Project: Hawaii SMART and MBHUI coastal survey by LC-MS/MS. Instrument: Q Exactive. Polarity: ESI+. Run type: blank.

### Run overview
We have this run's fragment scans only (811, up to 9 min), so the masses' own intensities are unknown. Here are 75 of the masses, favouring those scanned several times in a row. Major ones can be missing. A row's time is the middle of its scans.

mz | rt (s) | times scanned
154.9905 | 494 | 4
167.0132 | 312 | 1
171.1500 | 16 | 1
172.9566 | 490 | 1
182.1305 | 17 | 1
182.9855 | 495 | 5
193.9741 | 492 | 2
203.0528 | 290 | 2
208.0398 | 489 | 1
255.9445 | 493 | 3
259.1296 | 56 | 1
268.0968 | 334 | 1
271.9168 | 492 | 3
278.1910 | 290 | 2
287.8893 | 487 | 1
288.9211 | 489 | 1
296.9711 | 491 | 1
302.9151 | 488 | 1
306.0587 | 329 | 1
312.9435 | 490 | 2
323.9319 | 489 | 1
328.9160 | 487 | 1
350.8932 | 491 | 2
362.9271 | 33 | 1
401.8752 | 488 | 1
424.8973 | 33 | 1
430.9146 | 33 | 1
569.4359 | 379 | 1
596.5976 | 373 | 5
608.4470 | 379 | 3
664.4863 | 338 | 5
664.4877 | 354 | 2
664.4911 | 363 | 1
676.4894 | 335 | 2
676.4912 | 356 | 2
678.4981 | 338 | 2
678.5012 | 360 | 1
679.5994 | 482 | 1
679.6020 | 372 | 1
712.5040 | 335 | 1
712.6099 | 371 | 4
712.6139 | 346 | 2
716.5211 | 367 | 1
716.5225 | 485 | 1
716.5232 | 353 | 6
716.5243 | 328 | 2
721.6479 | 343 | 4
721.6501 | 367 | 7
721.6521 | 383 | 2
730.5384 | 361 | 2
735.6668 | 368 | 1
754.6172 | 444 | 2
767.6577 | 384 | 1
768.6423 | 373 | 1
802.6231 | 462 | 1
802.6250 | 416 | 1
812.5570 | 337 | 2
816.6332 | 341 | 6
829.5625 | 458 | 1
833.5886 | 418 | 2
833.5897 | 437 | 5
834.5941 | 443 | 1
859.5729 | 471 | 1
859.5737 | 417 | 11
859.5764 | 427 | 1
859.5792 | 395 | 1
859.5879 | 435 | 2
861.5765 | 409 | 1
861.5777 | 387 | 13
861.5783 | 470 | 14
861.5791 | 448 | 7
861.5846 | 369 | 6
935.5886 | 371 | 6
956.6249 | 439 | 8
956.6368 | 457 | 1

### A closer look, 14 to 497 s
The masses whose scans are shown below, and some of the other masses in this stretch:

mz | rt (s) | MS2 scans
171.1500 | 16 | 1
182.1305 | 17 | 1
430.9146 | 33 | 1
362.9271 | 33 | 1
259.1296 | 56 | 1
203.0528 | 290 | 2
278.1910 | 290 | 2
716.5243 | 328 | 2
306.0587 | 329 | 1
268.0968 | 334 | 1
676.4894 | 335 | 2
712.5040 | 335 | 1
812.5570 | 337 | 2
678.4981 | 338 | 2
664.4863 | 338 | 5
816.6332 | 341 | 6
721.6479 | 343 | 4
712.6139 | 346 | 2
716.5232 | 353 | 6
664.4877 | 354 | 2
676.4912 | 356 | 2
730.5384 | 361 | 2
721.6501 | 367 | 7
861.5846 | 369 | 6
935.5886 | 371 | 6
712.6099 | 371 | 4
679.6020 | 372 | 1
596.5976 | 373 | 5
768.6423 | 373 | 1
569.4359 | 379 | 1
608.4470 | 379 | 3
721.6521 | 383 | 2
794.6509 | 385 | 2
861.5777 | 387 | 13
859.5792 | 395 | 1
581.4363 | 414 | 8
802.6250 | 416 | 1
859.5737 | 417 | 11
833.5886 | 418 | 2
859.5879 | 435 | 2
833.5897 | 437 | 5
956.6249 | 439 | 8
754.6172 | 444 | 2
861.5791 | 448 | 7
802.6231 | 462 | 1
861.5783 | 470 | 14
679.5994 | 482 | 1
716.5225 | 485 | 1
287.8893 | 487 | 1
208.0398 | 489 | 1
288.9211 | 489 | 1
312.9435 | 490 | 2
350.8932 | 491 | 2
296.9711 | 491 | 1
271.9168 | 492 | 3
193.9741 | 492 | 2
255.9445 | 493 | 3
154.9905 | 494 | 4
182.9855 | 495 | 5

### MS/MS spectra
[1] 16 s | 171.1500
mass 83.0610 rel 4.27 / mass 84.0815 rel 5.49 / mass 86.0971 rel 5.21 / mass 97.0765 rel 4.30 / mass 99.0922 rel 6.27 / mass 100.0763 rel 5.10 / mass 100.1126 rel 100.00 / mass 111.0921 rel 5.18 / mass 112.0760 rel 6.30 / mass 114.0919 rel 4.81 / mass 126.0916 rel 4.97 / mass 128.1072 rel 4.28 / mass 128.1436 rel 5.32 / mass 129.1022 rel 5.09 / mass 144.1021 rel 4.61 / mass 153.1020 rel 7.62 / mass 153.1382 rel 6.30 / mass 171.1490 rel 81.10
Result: C9H19N2O+; most likely C9H18N2O as [M+H]+. No structure assigned.
Peak formulas, by exact mass: m/z 83.0610 C4H7N2+ loss of C5H12O; m/z 84.0815 C5H10N+ loss of C4H9NO; m/z 86.0971 C5H12N+ loss of C4H7NO; m/z 97.0765 C5H9N2+ loss of C4H10O; m/z 99.0922 C5H11N2+ loss of C4H8O; m/z 100.0763 C5H10NO+ loss of C4H9N; m/z 100.1126 C6H14N+ loss of C3H5NO; m/z 111.0921 C6H11N2+ loss of C3H8O; m/z 112.0760 C6H10NO+ loss of C3H9N; m/z 114.0919 C6H12NO+ loss of C3H7N; m/z 126.0916 C7H12NO+ loss of C2H7N; m/z 128.1072 C7H14NO+ loss of C2H5N; m/z 128.1436 C8H18N+ loss of HNCO; m/z 129.1022 C6H13N2O+ loss of C3H6; m/z 153.1382 C9H17N2+ loss of H2O; m/z 171.1490 C9H19N2O+ (precursor)

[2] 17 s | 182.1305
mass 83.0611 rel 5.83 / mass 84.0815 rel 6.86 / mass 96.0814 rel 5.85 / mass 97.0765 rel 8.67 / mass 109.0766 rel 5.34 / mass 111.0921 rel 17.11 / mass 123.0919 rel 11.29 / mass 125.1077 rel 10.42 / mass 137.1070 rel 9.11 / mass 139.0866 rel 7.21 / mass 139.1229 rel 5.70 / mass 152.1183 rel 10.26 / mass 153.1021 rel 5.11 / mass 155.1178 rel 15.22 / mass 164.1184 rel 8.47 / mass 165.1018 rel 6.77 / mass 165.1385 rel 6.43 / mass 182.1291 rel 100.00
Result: Fragments with one fitting formula: 164.1184 C9H14N3+, 152.1183 C8H14N3+, 139.1229 C8H15N2+, 139.0866 C7H11N2O+, 125.1077 C7H13N2+, 123.0919 C7H11N2+, 111.0921 C6H11N2+, 109.0766 C6H9N2+, 97.0765 C5H9N2+, 96.0814 C6H10N+, 84.0815 C5H10N+, 83.0611 C4H7N2+. Commonly read as 84.0815 (lysine or pipecolate immonium), though other structures fit.

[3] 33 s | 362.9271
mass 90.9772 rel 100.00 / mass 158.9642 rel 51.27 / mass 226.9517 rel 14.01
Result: Reads as salt cluster ion.

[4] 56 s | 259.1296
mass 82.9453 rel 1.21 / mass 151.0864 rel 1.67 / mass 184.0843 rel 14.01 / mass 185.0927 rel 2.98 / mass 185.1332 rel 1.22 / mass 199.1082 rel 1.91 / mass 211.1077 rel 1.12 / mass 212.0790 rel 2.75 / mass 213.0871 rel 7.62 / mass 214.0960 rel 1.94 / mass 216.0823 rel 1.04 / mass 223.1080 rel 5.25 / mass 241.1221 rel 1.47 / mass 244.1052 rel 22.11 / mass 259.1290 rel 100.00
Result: C11H19N2O5+; most likely C11H18N2O5 as [M+H]+. No structure assigned.
Possible structures for C11H18N2O5 [M+H]+ (probability): aplysiapalythine C, CN=C1CC(O)(CO)CC(NCC(=O)O)=C1OC (0.29); COC1=C(NC=C(O)CO)CC(O)(CO)CC1=N (in silico) (0.06); other (0.65)
Peak formulas, by exact mass: m/z 151.0864 C8H11N2O+; m/z 184.0843 C8H12N2O3+•; m/z 185.0927 C8H13N2O3+ loss of C3H6O2; m/z 199.1082 C9H15N2O3+ loss of C2H4O2; m/z 211.1077 C10H15N2O3+ loss of CH4O2; m/z 212.0790 C9H12N2O4+•; m/z 213.0871 C9H13N2O4+ loss of C2H6O; m/z 223.1080 C11H15N2O3+ loss of 2 H2O; m/z 244.1052 C10H16N2O5+•; m/z 259.1290 C11H19N2O5+ (precursor)

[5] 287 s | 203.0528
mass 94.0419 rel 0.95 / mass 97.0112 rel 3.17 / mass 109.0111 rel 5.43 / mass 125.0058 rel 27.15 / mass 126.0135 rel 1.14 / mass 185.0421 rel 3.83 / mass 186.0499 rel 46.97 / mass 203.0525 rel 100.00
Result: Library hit: Diphenylsulfoxide; C12H10OS; [M+H]+; O=S(c1ccccc1)c1ccccc1.
Peak formulas, by exact mass: m/z 97.0112 C5H5S+; m/z 109.0111 C6H5S+ loss of C6H6O; m/z 125.0058 C6H5OS+ (piece *S(=O)c1ccccc1); m/z 185.0421 C12H9S+ loss of H2O; m/z 186.0499 C12H10S+•; m/z 203.0525 C12H11OS+ (precursor)

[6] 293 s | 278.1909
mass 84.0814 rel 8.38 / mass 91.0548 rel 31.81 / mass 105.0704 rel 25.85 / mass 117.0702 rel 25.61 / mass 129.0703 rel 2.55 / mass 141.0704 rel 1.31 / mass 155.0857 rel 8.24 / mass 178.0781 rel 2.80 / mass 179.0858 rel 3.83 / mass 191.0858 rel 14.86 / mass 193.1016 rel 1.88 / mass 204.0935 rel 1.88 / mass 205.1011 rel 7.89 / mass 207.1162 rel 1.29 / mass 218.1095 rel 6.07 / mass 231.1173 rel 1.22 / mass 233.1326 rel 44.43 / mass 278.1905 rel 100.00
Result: Putatively Amitriptyline (C20H23N, [M+H]+): CN(C)CCC=C1c2ccccc2CCc2ccccc21.
Peak formulas, by exact mass: m/z 84.0814 C5H10N+; m/z 91.0548 C7H7+ benzyl/tropylium; m/z 105.0704 C8H9+; m/z 117.0702 C9H9+; m/z 129.0703 C10H9+; m/z 141.0704 C11H9+; m/z 155.0857 C12H11+; m/z 179.0858 C14H11+ loss of C6H13N; m/z 191.0858 C15H11+ loss of C5H13N; m/z 193.1016 C15H13+ loss of C5H11N; m/z 205.1011 C16H13+ (piece *C=C1c2ccccc2CCc2ccccc21); m/z 218.1095 C17H14+•; m/z 233.1326 C18H17+ loss of C2H7N; m/z 278.1905 C20H24N+ (precursor)

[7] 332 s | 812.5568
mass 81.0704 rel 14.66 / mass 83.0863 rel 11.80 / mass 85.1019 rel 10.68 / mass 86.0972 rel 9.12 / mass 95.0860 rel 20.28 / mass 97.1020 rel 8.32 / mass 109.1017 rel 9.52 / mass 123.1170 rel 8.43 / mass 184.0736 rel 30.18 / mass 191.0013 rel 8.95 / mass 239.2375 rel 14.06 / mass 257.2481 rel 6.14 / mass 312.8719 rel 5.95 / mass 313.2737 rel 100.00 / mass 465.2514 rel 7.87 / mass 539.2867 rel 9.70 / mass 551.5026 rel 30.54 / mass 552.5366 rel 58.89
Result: Formula only (level 4): ion C41H82NO12S+; adduct uncertain.
Peak formulas, by exact mass: m/z 81.0704 C6H9+; m/z 83.0863 C6H11+; m/z 85.1019 C6H13+; m/z 86.0972 C5H12N+; m/z 95.0860 C7H11+; m/z 97.1020 C7H13+; m/z 109.1017 C8H13+; m/z 123.1170 C9H15+; m/z 191.0013 C6H7O5S+; m/z 239.2375 C16H31O+; m/z 257.2481 C16H33O2+; m/z 313.2737 C19H37O3+; m/z 465.2514 C22H41O8S+; m/z 552.5366 C35H70NO3+

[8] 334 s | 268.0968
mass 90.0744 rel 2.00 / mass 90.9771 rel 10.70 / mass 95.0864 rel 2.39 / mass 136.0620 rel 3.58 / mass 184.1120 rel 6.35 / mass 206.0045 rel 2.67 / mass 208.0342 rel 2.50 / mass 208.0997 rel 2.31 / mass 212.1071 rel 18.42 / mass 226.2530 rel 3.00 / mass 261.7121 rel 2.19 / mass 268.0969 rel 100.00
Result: Ion formula probably C16H14NO3+. This scan alone may not settle the call.

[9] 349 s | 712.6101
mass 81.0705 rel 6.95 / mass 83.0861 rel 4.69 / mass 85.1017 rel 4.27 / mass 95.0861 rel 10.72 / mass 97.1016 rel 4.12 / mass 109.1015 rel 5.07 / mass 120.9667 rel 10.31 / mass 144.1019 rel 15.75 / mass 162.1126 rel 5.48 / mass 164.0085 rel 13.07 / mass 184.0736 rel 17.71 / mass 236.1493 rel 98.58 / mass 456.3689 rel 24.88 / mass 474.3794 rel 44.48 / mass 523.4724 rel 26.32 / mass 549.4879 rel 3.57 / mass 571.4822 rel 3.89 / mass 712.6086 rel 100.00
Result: DGTS 32:0, C42H81NO7, [M+H]+; DGTS or DGTA betaine lipid by its class-specific fragments. Sum composition; the individual chains are not resolved.
Peak formulas, by exact mass: m/z 81.0705 C6H9+; m/z 83.0861 C6H11+; m/z 85.1017 C6H13+; m/z 95.0861 C7H11+; m/z 97.1016 C7H13+; m/z 109.1015 C8H13+; m/z 144.1019 C7H14NO2+; m/z 162.1126 C7H16NO3+; m/z 236.1493 C10H22NO5+; m/z 456.3689 C26H50NO5+; m/z 474.3794 C26H52NO6+; m/z 523.4724 C33H63O4+; m/z 712.6086 C42H82NO7+ (precursor)

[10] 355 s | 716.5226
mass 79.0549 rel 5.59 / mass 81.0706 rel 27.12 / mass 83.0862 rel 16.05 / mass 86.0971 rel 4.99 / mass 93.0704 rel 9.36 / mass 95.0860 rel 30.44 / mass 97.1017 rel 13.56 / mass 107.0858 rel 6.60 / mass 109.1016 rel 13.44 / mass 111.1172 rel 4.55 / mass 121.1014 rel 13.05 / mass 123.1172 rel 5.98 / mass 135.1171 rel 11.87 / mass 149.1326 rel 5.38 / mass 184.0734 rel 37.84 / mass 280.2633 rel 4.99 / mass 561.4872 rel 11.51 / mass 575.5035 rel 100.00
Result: The ion is C39H75NO8P+.
Peak formulas, by exact mass: m/z 79.0549 C6H7+; m/z 81.0706 C6H9+; m/z 83.0862 C6H11+; m/z 86.0971 C5H12N+; m/z 93.0704 C7H9+; m/z 95.0860 C7H11+; m/z 97.1017 C7H13+; m/z 107.0858 C8H11+; m/z 109.1016 C8H13+; m/z 111.1172 C8H15+; m/z 121.1014 C9H13+; m/z 123.1172 C9H15+; m/z 135.1171 C10H15+; m/z 149.1326 C11H17+; m/z 184.0734 C5H15NO4P+; m/z 280.2633 C18H34NO+; m/z 561.4872 C36H65O4+; m/z 575.5035 C37H67O4+

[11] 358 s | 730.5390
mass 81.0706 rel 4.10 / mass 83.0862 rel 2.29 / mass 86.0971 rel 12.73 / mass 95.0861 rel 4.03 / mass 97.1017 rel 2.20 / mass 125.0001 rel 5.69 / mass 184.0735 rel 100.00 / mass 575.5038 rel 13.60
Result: [M+H]+ of PC 32:2, C40H76NO8P (rule-based lipid annotation).
Peak formulas, by exact mass: m/z 81.0706 C6H9+; m/z 86.0971 C5H12N+; m/z 95.0861 C7H11+; m/z 125.0001 C2H6O4P+; m/z 184.0735 C5H15NO4P+; m/z 575.5038 C37H67O4+

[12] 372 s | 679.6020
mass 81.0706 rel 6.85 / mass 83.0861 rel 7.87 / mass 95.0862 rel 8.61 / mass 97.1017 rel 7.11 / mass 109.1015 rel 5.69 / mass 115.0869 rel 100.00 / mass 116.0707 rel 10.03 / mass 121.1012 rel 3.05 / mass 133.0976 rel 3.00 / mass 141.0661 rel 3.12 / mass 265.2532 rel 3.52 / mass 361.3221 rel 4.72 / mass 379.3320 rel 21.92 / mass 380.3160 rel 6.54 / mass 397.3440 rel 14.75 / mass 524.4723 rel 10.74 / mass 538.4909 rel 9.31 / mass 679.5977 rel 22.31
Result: C41H79N2O5+; most likely C41H78N2O5 as [M+H]+. No structure assigned.
Possible structures for C41H78N2O5 [M+H]+ (probability): CCCCCCCCC=CCCCCCCCC(=O)OC(CCCCCCCCCCCCCCC)CC(=O)NC(CCCN)C(=O)O (in silico) (0.10); CCCCCCCCC=CCCCCCCCC(=O)OC(CCCCCCCCC)CCCCCCCC(=O)NC(CCCN)C(=O)O (0.10); other (0.80)
Peak formulas, by exact mass: m/z 81.0706 C6H9+; m/z 83.0861 C6H11+; m/z 95.0862 C7H11+; m/z 97.1017 C7H13+; m/z 109.1015 C8H13+; m/z 115.0869 C5H11N2O+; m/z 116.0707 C5H10NO2+; m/z 361.3221 C23H41N2O+; m/z 379.3320 C23H43N2O2+; m/z 380.3160 C23H42NO3+; m/z 397.3440 C23H45N2O3+; m/z 679.5977 C41H79N2O5+ (precursor)

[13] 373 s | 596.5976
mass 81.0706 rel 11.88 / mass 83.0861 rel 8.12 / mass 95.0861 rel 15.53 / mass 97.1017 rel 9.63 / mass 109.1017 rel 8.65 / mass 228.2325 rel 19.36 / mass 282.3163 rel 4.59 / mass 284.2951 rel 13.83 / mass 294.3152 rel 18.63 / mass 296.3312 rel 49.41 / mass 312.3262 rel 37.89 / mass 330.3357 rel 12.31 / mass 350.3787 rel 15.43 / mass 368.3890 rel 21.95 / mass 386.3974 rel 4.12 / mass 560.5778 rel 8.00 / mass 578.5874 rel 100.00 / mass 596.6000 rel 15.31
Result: C38H78NO3+; most likely C38H77NO3 as [M+H]+. No structure assigned. Likely class: Sphingolipids.
Peak formulas, by exact mass: m/z 81.0706 C6H9+; m/z 83.0861 C6H11+; m/z 95.0861 C7H11+; m/z 97.1017 C7H13+; m/z 109.1017 C8H13+; m/z 228.2325 C14H30NO+; m/z 282.3163 C19H40N+; m/z 284.2951 C18H38NO+; m/z 296.3312 C20H42N+; m/z 312.3262 C20H42NO+; m/z 350.3787 C24H48N+; m/z 368.3890 C24H50NO+; m/z 560.5778 C38H74NO+ loss of 2 H2O; m/z 578.5874 C38H76NO2+ loss of H2O; m/z 596.6000 C38H78NO3+ (precursor)

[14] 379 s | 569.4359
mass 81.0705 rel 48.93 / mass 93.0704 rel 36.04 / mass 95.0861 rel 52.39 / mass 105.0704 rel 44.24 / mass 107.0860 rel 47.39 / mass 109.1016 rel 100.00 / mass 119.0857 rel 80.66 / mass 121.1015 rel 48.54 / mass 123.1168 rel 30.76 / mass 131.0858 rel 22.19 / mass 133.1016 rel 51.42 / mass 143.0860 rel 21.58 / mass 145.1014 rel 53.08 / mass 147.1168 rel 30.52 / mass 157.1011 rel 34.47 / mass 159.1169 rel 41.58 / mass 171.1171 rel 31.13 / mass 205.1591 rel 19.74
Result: Level 3: C40H56O2 | [M+H]+ | Zeaxanthin or isomer | CC(C=CC=C(C)C=CC1=C(C)CC(O)CC1(C)C)=CC=CC=C(C)C=CC=C(C)C=CC1=C(C)CC(O)CC1(C)C.
Peak formulas, by exact mass: m/z 93.0704 C7H9+; m/z 95.0861 C7H11+; m/z 105.0704 C8H9+; m/z 107.0860 C8H11+; m/z 109.1016 C8H13+; m/z 119.0857 C9H11+; m/z 121.1015 C9H13+; m/z 131.0858 C10H11+; m/z 133.1016 C10H13+; m/z 143.0860 C11H11+; m/z 145.1014 C11H13+; m/z 147.1168 C11H15+; m/z 157.1011 C12H13+; m/z 159.1169 C12H15+; m/z 171.1171 C13H15+

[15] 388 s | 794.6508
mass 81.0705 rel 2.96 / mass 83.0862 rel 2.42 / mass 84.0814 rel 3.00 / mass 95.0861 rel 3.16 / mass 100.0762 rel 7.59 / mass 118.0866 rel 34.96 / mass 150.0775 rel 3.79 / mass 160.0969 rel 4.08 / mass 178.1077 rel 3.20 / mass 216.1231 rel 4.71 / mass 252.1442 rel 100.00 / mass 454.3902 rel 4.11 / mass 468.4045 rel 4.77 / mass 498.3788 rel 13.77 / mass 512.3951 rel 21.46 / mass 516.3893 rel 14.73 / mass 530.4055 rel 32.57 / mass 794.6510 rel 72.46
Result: Ion formula probably C47H88NO8+.
Peak formulas, by exact mass: m/z 100.0762 C5H10NO+; m/z 118.0866 C5H12NO2+; m/z 160.0969 C7H14NO3+; m/z 216.1231 C10H18NO4+; m/z 252.1442 C10H22NO6+; m/z 454.3902 C27H52NO4+; m/z 468.4045 C28H54NO4+; m/z 498.3788 C28H52NO6+; m/z 512.3951 C29H54NO6+; m/z 516.3893 C28H54NO7+; m/z 530.4055 C29H56NO7+; m/z 794.6510 C47H88NO8+ (precursor)

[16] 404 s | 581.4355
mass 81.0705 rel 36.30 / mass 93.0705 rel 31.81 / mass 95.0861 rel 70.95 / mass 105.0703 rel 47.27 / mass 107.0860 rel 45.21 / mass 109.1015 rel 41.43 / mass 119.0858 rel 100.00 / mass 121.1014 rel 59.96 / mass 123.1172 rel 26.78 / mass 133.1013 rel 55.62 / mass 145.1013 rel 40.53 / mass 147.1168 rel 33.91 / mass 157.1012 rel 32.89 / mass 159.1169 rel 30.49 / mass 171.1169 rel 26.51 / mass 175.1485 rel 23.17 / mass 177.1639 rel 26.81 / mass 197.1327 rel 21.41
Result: Ion formula probably C41H57O2+.
Peak formulas, by exact mass: m/z 81.0705 C6H9+; m/z 93.0705 C7H9+; m/z 95.0861 C7H11+; m/z 105.0703 C8H9+; m/z 107.0860 C8H11+; m/z 109.1015 C8H13+; m/z 119.0858 C9H11+; m/z 121.1014 C9H13+; m/z 123.1172 C9H15+; m/z 133.1013 C10H13+; m/z 145.1013 C11H13+; m/z 147.1168 C11H15+; m/z 157.1012 C12H13+; m/z 159.1169 C12H15+; m/z 171.1169 C13H15+; m/z 175.1485 C13H19+; m/z 177.1639 C13H21+; m/z 197.1327 C15H17+

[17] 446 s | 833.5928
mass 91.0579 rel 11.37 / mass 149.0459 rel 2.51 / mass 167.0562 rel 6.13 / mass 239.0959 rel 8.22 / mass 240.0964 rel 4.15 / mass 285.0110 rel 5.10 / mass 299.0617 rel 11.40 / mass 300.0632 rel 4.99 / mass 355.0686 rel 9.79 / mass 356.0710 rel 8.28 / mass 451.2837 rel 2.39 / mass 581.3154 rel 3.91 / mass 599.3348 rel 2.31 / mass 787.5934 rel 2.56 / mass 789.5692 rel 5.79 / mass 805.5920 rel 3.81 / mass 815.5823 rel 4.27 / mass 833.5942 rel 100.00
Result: Reads as siloxane background ion.

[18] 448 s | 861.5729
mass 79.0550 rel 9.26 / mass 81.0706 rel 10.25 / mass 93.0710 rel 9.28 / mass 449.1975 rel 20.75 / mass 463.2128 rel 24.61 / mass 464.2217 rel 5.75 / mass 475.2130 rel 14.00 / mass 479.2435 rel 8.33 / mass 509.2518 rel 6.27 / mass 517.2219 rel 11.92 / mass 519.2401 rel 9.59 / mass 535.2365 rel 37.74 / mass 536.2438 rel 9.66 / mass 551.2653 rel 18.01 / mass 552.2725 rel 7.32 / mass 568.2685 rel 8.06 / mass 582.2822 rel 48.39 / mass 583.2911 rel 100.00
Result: Fragments with one fitting formula: 81.0706 C6H9+, 79.0550 C6H7+.

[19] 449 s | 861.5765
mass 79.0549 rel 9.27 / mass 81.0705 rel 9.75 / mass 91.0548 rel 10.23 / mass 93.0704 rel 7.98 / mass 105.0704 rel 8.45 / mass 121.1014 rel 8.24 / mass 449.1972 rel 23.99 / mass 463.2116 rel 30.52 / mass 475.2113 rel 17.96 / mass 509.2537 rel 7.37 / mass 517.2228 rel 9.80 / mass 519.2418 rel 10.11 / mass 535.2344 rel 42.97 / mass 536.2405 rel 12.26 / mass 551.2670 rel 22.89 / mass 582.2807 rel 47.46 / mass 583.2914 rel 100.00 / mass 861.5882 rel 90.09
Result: Fragments with one fitting formula: 121.1014 C9H13+, 105.0704 C8H9+, 93.0704 C7H9+, 91.0548 C7H7+, 81.0705 C6H9+, 79.0549 C6H7+.

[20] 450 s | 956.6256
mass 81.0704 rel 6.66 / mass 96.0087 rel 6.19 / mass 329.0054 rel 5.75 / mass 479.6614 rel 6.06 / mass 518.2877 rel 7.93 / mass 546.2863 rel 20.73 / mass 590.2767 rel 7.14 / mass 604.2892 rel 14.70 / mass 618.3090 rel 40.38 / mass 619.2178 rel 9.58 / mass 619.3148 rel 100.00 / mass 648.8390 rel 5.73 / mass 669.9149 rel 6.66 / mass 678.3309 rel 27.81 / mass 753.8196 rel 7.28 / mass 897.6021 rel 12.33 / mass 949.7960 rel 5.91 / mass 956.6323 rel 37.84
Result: Fragments with one fitting formula: 96.0087 C4H2NO2+, 81.0704 C6H9+.

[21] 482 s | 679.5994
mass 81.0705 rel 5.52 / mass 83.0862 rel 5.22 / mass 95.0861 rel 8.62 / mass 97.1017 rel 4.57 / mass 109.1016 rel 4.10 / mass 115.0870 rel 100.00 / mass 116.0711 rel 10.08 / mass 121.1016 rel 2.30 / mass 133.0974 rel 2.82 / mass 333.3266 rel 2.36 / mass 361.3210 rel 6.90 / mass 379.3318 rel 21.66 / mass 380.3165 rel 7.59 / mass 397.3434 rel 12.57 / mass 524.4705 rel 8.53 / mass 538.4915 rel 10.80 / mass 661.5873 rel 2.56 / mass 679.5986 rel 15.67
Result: C41H79N2O5+; most likely C41H78N2O5 as [M+H]+. No structure assigned. Likely class: Carboxylic acids and derivatives.
Possible structures for C41H78N2O5 [M+H]+ (probability): CCCCCCCCC=CCCCCCCCC(=O)OC(CCCCCCCCCCCCCCC)CC(=O)NC(CCCN)C(=O)O (in silico) (0.10); CCCCCCCCC=CCCCCCCCC(=O)OC(CCCCCCCCC)CCCCCCCC(=O)NC(CCCN)C(=O)O (0.10); other (0.80)
Peak formulas, by exact mass: m/z 81.0705 C6H9+; m/z 83.0862 C6H11+; m/z 95.0861 C7H11+; m/z 97.1017 C7H13+; m/z 109.1016 C8H13+; m/z 115.0870 C5H11N2O+; m/z 116.0711 C5H10NO2+; m/z 361.3210 C23H41N2O+; m/z 379.3318 C23H43N2O2+; m/z 380.3165 C23H42NO3+; m/z 397.3434 C23H45N2O3+; m/z 524.4705 C32H62NO4+; m/z 679.5986 C41H79N2O5+ (precursor)

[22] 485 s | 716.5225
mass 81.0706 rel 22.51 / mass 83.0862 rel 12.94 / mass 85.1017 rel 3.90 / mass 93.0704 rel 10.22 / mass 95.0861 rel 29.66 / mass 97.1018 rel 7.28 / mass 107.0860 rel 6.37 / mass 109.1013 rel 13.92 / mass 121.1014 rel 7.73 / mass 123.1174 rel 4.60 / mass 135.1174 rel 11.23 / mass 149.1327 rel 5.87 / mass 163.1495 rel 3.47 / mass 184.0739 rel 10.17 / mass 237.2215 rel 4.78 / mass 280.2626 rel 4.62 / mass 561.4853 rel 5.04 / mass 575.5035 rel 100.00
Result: The ion is C39H75NO8P+. Likely class: Glycerophospholipids.
Peak formulas, by exact mass: m/z 81.0706 C6H9+; m/z 83.0862 C6H11+; m/z 93.0704 C7H9+; m/z 95.0861 C7H11+; m/z 97.1018 C7H13+; m/z 107.0860 C8H11+; m/z 109.1013 C8H13+; m/z 121.1014 C9H13+; m/z 123.1174 C9H15+; m/z 135.1174 C10H15+; m/z 149.1327 C11H17+; m/z 184.0739 C5H15NO4P+; m/z 237.2215 C16H29O+; m/z 575.5035 C37H67O4+

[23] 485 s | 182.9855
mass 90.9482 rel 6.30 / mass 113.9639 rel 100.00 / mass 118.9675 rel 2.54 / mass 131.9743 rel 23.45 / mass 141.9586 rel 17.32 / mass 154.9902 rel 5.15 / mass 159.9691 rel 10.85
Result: Reads as inorganic or metal-containing ion.

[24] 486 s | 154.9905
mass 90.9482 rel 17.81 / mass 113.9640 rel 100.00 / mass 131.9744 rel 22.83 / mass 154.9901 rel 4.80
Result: Reads as inorganic or metal-containing ion.

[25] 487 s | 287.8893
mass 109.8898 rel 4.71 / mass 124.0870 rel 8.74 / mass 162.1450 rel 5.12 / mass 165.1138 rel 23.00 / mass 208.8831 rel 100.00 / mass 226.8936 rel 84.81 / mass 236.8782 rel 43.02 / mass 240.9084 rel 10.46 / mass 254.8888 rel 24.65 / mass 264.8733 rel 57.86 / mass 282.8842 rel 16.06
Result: Reads as inorganic or metal-containing ion.

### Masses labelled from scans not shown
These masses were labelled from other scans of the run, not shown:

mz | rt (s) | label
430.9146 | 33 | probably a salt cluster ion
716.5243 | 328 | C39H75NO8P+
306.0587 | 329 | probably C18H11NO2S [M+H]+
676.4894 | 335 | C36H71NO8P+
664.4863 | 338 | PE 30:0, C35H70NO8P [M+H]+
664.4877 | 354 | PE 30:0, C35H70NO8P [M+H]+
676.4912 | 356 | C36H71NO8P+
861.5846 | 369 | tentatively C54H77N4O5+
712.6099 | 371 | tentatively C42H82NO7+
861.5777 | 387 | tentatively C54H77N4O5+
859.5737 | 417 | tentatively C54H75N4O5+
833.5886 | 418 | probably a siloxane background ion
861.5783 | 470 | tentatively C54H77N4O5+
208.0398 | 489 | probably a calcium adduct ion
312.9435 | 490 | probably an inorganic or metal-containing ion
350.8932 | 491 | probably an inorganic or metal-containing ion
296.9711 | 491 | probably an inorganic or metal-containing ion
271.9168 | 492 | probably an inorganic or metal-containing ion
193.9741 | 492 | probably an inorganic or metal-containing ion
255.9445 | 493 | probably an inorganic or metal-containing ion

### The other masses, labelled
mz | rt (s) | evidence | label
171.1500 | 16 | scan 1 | probably C9H18N2O [M+H]+
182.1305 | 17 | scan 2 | unknown
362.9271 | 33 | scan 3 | probably a salt cluster ion
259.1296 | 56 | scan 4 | probably C11H18N2O5 [M+H]+
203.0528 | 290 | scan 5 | putatively Diphenylsulfoxide, C12H10OS [M+H]+, usually a lab contaminant
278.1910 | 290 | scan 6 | putatively Amitriptyline, C20H23N [M+H]+
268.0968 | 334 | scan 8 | tentatively C16H14NO3+
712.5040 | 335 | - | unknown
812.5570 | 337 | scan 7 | C41H82NO12S+
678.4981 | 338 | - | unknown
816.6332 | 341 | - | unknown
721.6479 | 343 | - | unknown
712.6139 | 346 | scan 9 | DGTS 32:0, C42H81NO7 [M+H]+
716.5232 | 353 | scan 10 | C39H75NO8P+
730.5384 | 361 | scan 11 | PC 32:2, C40H76NO8P [M+H]+
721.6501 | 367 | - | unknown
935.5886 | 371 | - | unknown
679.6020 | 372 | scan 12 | probably C41H78N2O5 [M+H]+
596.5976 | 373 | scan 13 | probably C38H77NO3 [M+H]+
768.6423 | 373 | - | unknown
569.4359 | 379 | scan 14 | tentatively Zeaxanthin or an isomer, C40H56O2 [M+H]+
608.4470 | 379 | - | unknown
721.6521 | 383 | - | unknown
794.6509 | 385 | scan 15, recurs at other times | tentatively C47H88NO8+ (perhaps background, or a peak's tail)
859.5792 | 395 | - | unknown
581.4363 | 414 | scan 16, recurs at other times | tentatively C41H57O2+ (perhaps background, or a peak's tail)
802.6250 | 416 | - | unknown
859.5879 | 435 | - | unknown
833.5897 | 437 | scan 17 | probably a siloxane background ion
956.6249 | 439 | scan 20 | unknown
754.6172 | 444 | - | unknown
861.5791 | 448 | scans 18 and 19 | unknown
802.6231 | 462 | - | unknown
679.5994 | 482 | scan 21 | probably C41H78N2O5 [M+H]+
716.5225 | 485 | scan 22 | C39H75NO8P+
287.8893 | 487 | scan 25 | probably an inorganic or metal-containing ion
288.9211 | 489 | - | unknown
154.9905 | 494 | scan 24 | probably an inorganic or metal-containing ion
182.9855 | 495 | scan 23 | probably an inorganic or metal-containing ion